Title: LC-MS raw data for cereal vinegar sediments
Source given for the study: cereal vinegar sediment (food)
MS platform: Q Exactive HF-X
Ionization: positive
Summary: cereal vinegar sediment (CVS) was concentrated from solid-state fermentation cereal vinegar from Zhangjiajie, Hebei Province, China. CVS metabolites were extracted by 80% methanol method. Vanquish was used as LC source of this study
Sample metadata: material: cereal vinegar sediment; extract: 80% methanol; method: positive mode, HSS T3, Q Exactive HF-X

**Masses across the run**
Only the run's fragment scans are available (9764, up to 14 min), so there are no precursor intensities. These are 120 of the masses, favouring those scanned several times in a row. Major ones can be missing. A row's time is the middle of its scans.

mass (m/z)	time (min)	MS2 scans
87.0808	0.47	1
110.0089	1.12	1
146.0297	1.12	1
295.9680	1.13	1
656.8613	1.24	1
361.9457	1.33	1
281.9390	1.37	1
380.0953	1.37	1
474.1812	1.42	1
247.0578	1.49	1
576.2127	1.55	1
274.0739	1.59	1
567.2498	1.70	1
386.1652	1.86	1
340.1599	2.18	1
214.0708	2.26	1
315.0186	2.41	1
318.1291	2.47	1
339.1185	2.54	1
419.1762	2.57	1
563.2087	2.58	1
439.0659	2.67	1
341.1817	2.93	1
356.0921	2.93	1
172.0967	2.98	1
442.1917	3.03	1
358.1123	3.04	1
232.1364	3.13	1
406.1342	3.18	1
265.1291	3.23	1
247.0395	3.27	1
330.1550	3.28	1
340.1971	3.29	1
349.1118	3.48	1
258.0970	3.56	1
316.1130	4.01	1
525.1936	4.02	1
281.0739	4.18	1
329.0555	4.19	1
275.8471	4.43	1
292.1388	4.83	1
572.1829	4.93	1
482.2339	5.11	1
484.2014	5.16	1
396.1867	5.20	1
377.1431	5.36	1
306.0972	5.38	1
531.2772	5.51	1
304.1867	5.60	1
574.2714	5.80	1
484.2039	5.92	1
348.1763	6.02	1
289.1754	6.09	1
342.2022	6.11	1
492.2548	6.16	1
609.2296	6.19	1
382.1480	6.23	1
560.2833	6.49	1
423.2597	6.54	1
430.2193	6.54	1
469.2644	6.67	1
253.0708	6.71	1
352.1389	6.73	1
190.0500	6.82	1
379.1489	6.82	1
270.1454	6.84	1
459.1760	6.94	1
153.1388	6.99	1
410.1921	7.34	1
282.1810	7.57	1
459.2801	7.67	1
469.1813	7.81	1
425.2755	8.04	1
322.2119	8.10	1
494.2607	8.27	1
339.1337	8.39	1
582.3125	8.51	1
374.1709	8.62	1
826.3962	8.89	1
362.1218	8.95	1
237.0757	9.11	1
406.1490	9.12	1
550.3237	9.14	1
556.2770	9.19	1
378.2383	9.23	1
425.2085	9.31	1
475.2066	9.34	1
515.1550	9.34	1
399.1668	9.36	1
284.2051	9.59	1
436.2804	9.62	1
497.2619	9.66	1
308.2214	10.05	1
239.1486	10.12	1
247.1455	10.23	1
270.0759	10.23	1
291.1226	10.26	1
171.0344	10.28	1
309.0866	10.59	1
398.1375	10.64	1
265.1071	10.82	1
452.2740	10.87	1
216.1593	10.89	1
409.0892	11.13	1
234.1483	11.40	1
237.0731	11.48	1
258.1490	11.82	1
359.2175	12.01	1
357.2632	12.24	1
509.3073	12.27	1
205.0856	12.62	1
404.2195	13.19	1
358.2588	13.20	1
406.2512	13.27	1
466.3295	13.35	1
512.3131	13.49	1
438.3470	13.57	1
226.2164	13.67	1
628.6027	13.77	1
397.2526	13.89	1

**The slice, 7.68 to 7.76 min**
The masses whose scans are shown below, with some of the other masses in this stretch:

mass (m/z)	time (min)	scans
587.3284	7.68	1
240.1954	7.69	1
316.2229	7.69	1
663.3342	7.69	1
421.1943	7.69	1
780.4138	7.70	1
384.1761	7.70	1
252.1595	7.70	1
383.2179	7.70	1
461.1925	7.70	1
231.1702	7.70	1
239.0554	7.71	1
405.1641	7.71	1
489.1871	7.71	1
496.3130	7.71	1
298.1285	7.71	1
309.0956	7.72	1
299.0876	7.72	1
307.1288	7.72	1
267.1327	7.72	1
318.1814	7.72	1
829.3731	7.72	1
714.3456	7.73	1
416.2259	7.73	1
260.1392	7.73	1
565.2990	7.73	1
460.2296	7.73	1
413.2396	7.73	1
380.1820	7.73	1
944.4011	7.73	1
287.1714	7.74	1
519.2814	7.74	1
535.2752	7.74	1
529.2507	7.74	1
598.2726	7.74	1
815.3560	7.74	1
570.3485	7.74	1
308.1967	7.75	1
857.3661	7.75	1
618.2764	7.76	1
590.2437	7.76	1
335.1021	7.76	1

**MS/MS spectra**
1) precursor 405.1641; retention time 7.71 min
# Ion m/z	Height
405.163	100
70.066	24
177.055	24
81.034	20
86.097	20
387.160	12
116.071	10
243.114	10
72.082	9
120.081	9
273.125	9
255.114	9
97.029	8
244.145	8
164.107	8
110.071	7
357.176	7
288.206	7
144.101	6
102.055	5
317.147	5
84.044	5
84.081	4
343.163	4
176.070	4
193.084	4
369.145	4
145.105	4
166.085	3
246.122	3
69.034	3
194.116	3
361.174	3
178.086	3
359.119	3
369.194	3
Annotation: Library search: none. No confident formula. Precursor loses 2 H2O to 369.145. By mass alone: 164.107 C10H14NO+, 120.081 C8H10N+, 116.071 C5H10NO2+, 97.029 C5H5O2+, 86.097 C5H12N+, 84.081 C5H10N+, 84.044 C4H6NO+, 81.034 C5H5O+, 72.082 C4H10N+, 70.066 C4H8N+, 69.034 C4H5O+. Commonly read as 120.081 (phenylalanine immonium), 86.097 (leucine or isoleucine immonium), 84.081 (lysine or pipecolate immonium), though other structures fit.

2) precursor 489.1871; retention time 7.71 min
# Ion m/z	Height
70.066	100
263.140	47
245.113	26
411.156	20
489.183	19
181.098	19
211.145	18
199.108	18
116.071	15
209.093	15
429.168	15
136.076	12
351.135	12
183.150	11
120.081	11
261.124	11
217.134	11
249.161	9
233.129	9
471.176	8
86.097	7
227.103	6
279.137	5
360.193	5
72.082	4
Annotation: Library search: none. Ranked ion formulas (unconfirmed): C24H29N2O9+, score 0.45. Precursor loses C2H4O2 to 429.168. By mass alone: 136.076 C8H10NO+, 120.081 C8H10N+, 116.071 C5H10NO2+, 86.097 C5H12N+, 70.066 C4H8N+. Commonly read as 70.066 (proline immonium), though other structures fit.

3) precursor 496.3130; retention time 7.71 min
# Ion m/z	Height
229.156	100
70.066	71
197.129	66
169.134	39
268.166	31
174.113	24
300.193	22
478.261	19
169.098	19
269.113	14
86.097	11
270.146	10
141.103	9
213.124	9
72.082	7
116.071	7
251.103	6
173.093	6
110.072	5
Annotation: Ion C24H42N5O6+, likely [M+H]+ of C24H41N5O6; structure open. Estimated probability 1.00. Likely class: Polypeptides.
Annotated peaks: 70.066 = C4H8N+ | 72.082 = C4H10N+ | 86.097 = C5H12N+ | 110.072 = C5H8N3+ | 116.071 = C5H10NO2+ | 141.103 = C7H13N2O+ | 169.098 = C8H13N2O2+ | 169.134 = C9H17N2O+ | 173.093 = C7H13N2O3+ | 174.113 = C8H16NO3+ | 197.129 = C10H17N2O2+ | 213.124 = C10H17N2O3+ | 229.156 = C11H21N2O3+ | 251.103 = C12H15N2O4+ | 268.166 = C13H22N3O3+ | 269.113 = C10H15N5O4+• | 270.146 = C12H20N3O4+ | 300.193 = C14H26N3O4+ (loss of C10H16N2O2)

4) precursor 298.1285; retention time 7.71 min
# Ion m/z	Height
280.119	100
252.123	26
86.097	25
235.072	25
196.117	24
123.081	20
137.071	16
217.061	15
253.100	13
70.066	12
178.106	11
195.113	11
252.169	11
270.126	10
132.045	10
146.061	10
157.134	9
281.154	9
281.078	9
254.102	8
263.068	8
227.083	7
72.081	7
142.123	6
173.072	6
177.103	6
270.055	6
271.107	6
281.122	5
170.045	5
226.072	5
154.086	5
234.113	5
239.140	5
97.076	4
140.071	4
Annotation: Tentative composition C14H20NO6+.

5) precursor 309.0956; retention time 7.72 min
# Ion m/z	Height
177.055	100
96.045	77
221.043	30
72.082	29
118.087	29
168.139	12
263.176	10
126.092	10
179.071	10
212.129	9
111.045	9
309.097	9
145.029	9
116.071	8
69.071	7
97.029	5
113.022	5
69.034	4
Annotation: Tentative composition C15H17O7+. This scan alone may not settle the call.

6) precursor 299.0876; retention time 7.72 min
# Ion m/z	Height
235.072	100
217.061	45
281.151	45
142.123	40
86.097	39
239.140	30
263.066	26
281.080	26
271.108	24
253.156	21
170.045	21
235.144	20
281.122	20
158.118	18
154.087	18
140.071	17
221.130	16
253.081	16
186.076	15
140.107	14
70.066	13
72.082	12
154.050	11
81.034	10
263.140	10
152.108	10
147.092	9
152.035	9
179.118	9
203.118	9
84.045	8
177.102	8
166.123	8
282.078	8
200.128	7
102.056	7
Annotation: Tentative composition C12H15N2O7+.

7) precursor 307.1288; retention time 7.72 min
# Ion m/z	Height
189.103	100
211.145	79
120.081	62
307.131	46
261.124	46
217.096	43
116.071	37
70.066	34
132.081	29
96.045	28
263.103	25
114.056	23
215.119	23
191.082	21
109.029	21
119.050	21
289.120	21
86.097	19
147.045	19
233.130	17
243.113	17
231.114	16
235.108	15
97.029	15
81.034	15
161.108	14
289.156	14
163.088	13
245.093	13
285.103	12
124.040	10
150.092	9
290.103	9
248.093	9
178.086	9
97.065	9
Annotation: Ion C15H19N2O5+, likely [M+H]+ of C15H18N2O5; structure open. Estimated probability 0.86.
Annotated peaks: 70.066 = C4H8N+ | 81.034 = C5H5O+ | 86.097 = C5H12N+ | 96.045 = C5H6NO+ | 97.029 = C5H5O2+ | 97.065 = C6H9O+ | 109.029 = C6H5O2+ (loss of C9H14N2O3) | 114.056 = C5H8NO2+ (loss of C10H11NO3) | 116.071 = C5H10NO2+ (loss of C10H9NO3) | 119.050 = C8H7O+ (loss of C7H12N2O4) | 120.081 = C8H10N+ (loss of C7H9NO5) | 124.040 = C6H6NO2+ (loss of C9H13NO3) | 132.081 = C9H10N+ (loss of C6H9NO5) | 147.045 = C9H7O2+ (loss of C6H12N2O3) | 150.092 = C9H12NO+ (loss of C6H7NO4) | 161.108 = C10H13N2+ (loss of C5H6O5) | 163.088 = C9H11N2O+ (loss of C6H8O4) | 178.086 = C10H12NO2+ (loss of C5H7NO3) | 189.103 = C11H13N2O+ (loss of C4H6O4) | 191.082 = C10H11N2O2+ (loss of C5H8O3) | 215.119 = C13H15N2O+ (loss of C2H4O4) | 231.114 = C13H15N2O2+ (loss of C2H4O3) | 233.130 = C13H17N2O2+ (loss of C2H2O3) | 235.108 = C12H15N2O3+ (loss of C3H4O2) | 245.093 = C13H13N2O3+ (loss of C2H6O2) | 248.093 = C13H14NO4+ (loss of C2H5NO) | 261.124 = C14H17N2O3+ (loss of CH2O2) | 263.103 = C13H15N2O4+ (loss of C2H4O) | 289.120 = C15H17N2O4+ (loss of H2O) | 290.103 = C15H16NO5+ (loss of NH3) | 307.131 = precursor

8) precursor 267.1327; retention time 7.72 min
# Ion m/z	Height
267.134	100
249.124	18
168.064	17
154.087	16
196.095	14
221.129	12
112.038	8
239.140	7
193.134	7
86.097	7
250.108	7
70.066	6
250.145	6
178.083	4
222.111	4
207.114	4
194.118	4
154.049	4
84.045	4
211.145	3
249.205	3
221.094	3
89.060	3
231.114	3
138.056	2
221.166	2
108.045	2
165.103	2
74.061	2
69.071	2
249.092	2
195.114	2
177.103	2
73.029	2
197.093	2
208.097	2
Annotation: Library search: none. No confident formula. Precursor loses H2O to 249.124, CO to 239.140, CH2O2 to 221.129, C2H2O3 to 193.134. By mass alone: 154.087 C8H12NO2+, 138.056 C7H8NO2+, 108.045 C6H6NO+, 89.060 C4H9O2+, 86.097 C5H12N+, 84.045 C4H6NO+, 74.061 C3H8NO+, 73.029 C3H5O2+, 70.066 C4H8N+, 69.071 C5H9+. Commonly read as 89.060 (polyethylene glycol unit), 86.097 (leucine or isoleucine immonium), 84.045 (glutamate or glutamine fragment), though other structures fit.

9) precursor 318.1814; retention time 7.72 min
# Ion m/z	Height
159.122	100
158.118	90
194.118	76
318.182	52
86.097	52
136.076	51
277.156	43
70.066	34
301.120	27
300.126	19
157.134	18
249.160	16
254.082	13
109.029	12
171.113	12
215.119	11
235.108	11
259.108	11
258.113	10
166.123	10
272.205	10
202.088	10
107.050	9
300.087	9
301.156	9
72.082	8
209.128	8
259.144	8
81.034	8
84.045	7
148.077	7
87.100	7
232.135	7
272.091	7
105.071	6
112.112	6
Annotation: Tentative composition C17H24N3O3+. Another ion of the same compound would help confirm this. Estimated probability 0.71.
Annotated peaks: 70.066 = C4H8N+ | 72.082 = C4H10N+ | 81.034 = C5H5O+ | 84.045 = C4H6NO+ | 86.097 = C5H12N+ | 105.071 = C8H9+ | 107.050 = C7H7O+ | 109.029 = C6H5O2+ | 112.112 = C7H14N+ | 136.076 = C8H10NO+ (loss of C9H14N2O2) | 148.077 = C9H10NO+ (loss of C8H14N2O2) | 157.134 = C8H17N2O+ (loss of C9H7NO2) | 158.118 = C8H16NO2+ (loss of C9H8N2O) | 166.123 = C10H16NO+ (loss of C7H8N2O2) | 171.113 = C8H15N2O2+ (loss of C9H9NO) | 194.118 = C11H16NO2+ (loss of C6H8N2O) | 202.088 = C12H12NO2+ (loss of C5H12N2O) | 215.119 = C13H15N2O+ (loss of C4H9NO2) | 232.135 = C14H18NO2+ (loss of C3H6N2O) | 235.108 = C12H15N2O3+ (loss of C5H9N) | 249.160 = C14H21N2O2+ (loss of C3H3NO) | 258.113 = C15H16NO3+ (loss of C2H8N2) | 259.108 = C14H15N2O3+ (loss of C3H9N) | 259.144 = C15H19N2O2+ (loss of C2H5NO) | 277.156 = C15H21N2O3+ (loss of C2H3N) | 301.156 = C17H21N2O3+ (loss of NH3) | 318.182 = precursor

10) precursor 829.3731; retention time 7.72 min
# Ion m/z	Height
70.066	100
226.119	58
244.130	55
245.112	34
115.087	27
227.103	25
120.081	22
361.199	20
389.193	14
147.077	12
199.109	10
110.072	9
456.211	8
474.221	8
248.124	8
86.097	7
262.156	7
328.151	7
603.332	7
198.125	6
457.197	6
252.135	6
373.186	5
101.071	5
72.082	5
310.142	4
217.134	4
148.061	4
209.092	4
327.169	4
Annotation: Tentative composition C38H53N8O13+. Estimated probability 0.56.
Annotated peaks: 70.066 = C4H8N+ | 72.082 = C4H10N+ | 86.097 = C5H12N+ | 101.071 = C4H9N2O+ | 110.072 = C5H8N3+ | 115.087 = C5H11N2O+ | 120.081 = C8H10N+ | 147.077 = C5H11N2O3+ | 148.061 = C5H10NO4+ | 198.125 = C9H16N3O2+ | 199.109 = C9H15N2O3+ | 217.134 = C13H17N2O+ | 226.119 = C10H16N3O3+ | 227.103 = C10H15N2O4+ | 244.130 = C10H18N3O4+ | 248.124 = C9H18N3O5+ | 252.135 = C12H18N3O3+ | 262.156 = C14H20N3O2+ | 327.169 = C15H19N8O+ | 328.151 = C14H22N3O6+ | 373.186 = C14H25N6O6+ | 389.193 = C17H29N2O8+ | 457.197 = C20H25N8O5+

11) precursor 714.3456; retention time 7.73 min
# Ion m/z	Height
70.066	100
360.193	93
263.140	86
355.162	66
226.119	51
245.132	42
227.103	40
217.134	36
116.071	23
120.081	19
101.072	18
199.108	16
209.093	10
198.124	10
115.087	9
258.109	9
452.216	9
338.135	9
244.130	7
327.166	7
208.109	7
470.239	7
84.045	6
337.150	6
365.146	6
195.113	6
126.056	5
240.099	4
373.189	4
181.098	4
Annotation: Tentative composition C34H48N7O10+. Estimated probability 0.51.
Annotated peaks: 70.066 = C4H8N+ | 84.045 = C4H6NO+ | 101.072 = C4H9N2O+ | 115.087 = C5H11N2O+ | 116.071 = C5H10NO2+ | 120.081 = C8H10N+ | 126.056 = C6H8NO2+ | 181.098 = C9H13N2O2+ | 195.113 = C10H15N2O2+ | 198.124 = C9H16N3O2+ | 199.108 = C9H15N2O3+ | 208.109 = C10H14N3O2+ | 209.093 = C10H13N2O3+ | 217.134 = C13H17N2O+ | 226.119 = C10H16N3O3+ | 227.103 = C10H15N2O4+ | 240.099 = C10H14N3O4+ | 244.130 = C10H18N3O4+ | 258.109 = C10H16N3O5+ | 263.140 = C14H19N2O3+ | 327.166 = C13H27O9+ | 337.150 = C14H25O9+ | 360.193 = C19H26N3O4+ | 373.189 = C19H25N4O4+ | 452.216 = C20H30N5O7+

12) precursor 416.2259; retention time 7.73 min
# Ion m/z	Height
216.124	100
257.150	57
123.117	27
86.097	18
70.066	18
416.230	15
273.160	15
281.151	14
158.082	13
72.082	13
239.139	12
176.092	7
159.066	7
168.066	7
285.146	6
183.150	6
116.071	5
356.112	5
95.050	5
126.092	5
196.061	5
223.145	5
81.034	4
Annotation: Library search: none. No confident formula. By mass alone: 168.066 C8H10NO3+, 159.066 C7H11O4+, 158.082 C7H12NO3+, 123.117 C9H15+, 116.071 C5H10NO2+, 86.097 C5H12N+, 72.082 C4H10N+, 70.066 C4H8N+. Commonly read as 86.097 (leucine or isoleucine immonium), 70.066 (proline immonium), though other structures fit.

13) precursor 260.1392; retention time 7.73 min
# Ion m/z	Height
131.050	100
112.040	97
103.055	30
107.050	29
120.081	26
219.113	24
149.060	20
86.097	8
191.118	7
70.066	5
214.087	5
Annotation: Tentative composition C14H18N3O2+. Estimated probability 0.82.
Annotated peaks: 70.066 = C4H8N+ (loss of C10H10N2O2) | 86.097 = C5H12N+ (loss of C9H6N2O2) | 103.055 = C8H7+ (loss of C6H11N3O2) | 107.050 = C7H7O+ (loss of C7H11N3O) | 112.040 = C5H6NO2+ (loss of C9H12N2) | 120.081 = C8H10N+ (loss of C6H8N2O2) | 131.050 = C9H7O+ (loss of C5H11N3O) | 149.060 = C9H9O2+ (loss of C5H9N3) | 191.118 = C11H15N2O+ (loss of C3H3NO) | 214.087 = C13H12NO2+ (loss of CH6N2) | 219.113 = C12H15N2O2+ (loss of C2H3N)

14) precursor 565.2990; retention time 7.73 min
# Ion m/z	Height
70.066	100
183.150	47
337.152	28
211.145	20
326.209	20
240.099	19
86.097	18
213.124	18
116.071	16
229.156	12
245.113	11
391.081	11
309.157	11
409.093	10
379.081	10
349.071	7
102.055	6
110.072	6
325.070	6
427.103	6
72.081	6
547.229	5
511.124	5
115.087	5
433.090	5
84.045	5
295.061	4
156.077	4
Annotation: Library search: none. No confident formula. By mass alone: 116.071 C5H10NO2+, 115.087 C5H11N2O+, 110.072 C5H8N3+, 102.055 C4H8NO2+, 86.097 C5H12N+, 72.081 C4H10N+, 70.066 C4H8N+. Commonly read as 86.097 (leucine or isoleucine immonium), 70.066 (proline immonium), though other structures fit.

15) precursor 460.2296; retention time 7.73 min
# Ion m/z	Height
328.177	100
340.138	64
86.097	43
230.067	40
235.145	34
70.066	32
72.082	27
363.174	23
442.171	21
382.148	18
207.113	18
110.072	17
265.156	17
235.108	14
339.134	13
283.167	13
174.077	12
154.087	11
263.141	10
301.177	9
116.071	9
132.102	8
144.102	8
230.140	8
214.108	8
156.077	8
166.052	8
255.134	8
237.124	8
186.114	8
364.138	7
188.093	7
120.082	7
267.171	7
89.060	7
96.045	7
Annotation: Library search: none. No confident formula. By mass alone: 174.077 C7H12NO4+, 156.077 C6H10N3O2+, 154.087 C8H12NO2+, 144.102 C7H14NO2+, 132.102 C6H14NO2+, 120.082 C8H10N+, 116.071 C5H10NO2+, 110.072 C5H8N3+, 96.045 C5H6NO+, 89.060 C4H9O2+, 86.097 C5H12N+, 72.082 C4H10N+, 70.066 C4H8N+. Commonly read as 110.072 (histidine immonium), 86.097 (leucine or isoleucine immonium), 70.066 (proline immonium), though other structures fit.

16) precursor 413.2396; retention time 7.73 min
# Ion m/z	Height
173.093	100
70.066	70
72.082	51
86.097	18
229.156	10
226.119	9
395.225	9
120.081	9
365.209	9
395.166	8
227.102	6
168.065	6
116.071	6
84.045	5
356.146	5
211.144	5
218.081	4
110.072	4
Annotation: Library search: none. Ranked ion formulas (unconfirmed): C19H33N4O6+, score 0.44. By mass alone: 173.093 C7H13N2O3+, 120.081 C8H10N+, 116.071 C5H10NO2+, 86.097 C5H12N+, 72.082 C4H10N+, 70.066 C4H8N+. Commonly read as 86.097 (leucine or isoleucine immonium), 70.066 (proline immonium), though other structures fit.

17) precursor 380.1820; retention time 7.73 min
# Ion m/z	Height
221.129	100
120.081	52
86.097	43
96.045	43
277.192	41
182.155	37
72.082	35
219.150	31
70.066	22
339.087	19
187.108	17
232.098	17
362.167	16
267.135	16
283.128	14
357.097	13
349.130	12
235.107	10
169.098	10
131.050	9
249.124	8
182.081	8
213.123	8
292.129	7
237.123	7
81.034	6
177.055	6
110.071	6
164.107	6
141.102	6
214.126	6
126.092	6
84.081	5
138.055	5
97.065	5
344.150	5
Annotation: Ion C18H26N3O6+, likely [M+H]+ of C18H25N3O6; structure open. Estimated probability 0.99.
Annotated peaks: 70.066 = C4H8N+ | 72.082 = C4H10N+ | 81.034 = C5H5O+ | 84.081 = C5H10N+ | 86.097 = C5H12N+ | 96.045 = C5H6NO+ | 97.065 = C6H9O+ | 110.071 = C5H8N3+ | 120.081 = C8H10N+ | 126.092 = C7H12NO+ | 131.050 = C9H7O+ | 138.055 = C7H8NO2+ | 141.102 = C7H13N2O+ | 164.107 = C10H14NO+ | 169.098 = C8H13N2O2+ | 177.055 = C10H9O3+ | 182.155 = C11H20NO+ (loss of C7H6N2O5) | 187.108 = C8H15N2O3+ (loss of C10H11NO3) | 213.123 = C10H17N2O3+ (loss of C8H9NO3) | 219.150 = C13H19N2O+ (loss of C5H7NO5) | 221.129 = C12H17N2O2+ (loss of C6H9NO4) | 232.098 = C13H14NO3+ (loss of C5H12N2O3) | 249.124 = C13H17N2O3+ (loss of C5H9NO3) | 267.135 = C13H19N2O4+ (loss of C5H7NO2) | 277.192 = C16H25N2O2+ (loss of C2HNO4)

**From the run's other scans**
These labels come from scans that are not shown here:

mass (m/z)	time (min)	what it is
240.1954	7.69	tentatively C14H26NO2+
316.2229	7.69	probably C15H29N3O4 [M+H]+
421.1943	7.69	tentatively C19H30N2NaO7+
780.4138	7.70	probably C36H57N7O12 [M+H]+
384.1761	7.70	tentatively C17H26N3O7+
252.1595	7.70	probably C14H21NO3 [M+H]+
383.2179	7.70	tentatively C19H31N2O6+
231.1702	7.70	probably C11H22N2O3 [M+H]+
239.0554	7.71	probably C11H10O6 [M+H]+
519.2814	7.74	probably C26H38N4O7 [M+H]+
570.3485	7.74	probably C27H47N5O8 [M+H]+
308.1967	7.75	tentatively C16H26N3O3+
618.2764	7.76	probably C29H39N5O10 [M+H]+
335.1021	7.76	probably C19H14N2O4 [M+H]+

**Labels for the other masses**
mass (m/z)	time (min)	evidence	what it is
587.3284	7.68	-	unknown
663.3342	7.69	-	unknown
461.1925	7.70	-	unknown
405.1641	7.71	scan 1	unknown
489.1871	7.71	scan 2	unknown
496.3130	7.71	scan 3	probably C24H41N5O6 [M+H]+
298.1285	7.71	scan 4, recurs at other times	tentatively C14H20NO6+ (perhaps background, or a peak's tail)
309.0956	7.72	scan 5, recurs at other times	tentatively C15H17O7+ (perhaps background, or a peak's tail)
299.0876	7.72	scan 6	tentatively C12H15N2O7+
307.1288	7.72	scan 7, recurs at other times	probably C15H18N2O5 [M+H]+ (perhaps background, or a peak's tail)
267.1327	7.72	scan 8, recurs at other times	unknown (perhaps background, or a peak's tail)
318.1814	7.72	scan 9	tentatively C17H24N3O3+
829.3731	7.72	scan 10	tentatively C38H53N8O13+
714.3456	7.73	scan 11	tentatively C34H48N7O10+
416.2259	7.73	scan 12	unknown
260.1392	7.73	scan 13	tentatively C14H18N3O2+
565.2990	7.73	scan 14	unknown
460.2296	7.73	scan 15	unknown
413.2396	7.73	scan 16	unknown
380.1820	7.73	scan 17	probably C18H25N3O6 [M+H]+
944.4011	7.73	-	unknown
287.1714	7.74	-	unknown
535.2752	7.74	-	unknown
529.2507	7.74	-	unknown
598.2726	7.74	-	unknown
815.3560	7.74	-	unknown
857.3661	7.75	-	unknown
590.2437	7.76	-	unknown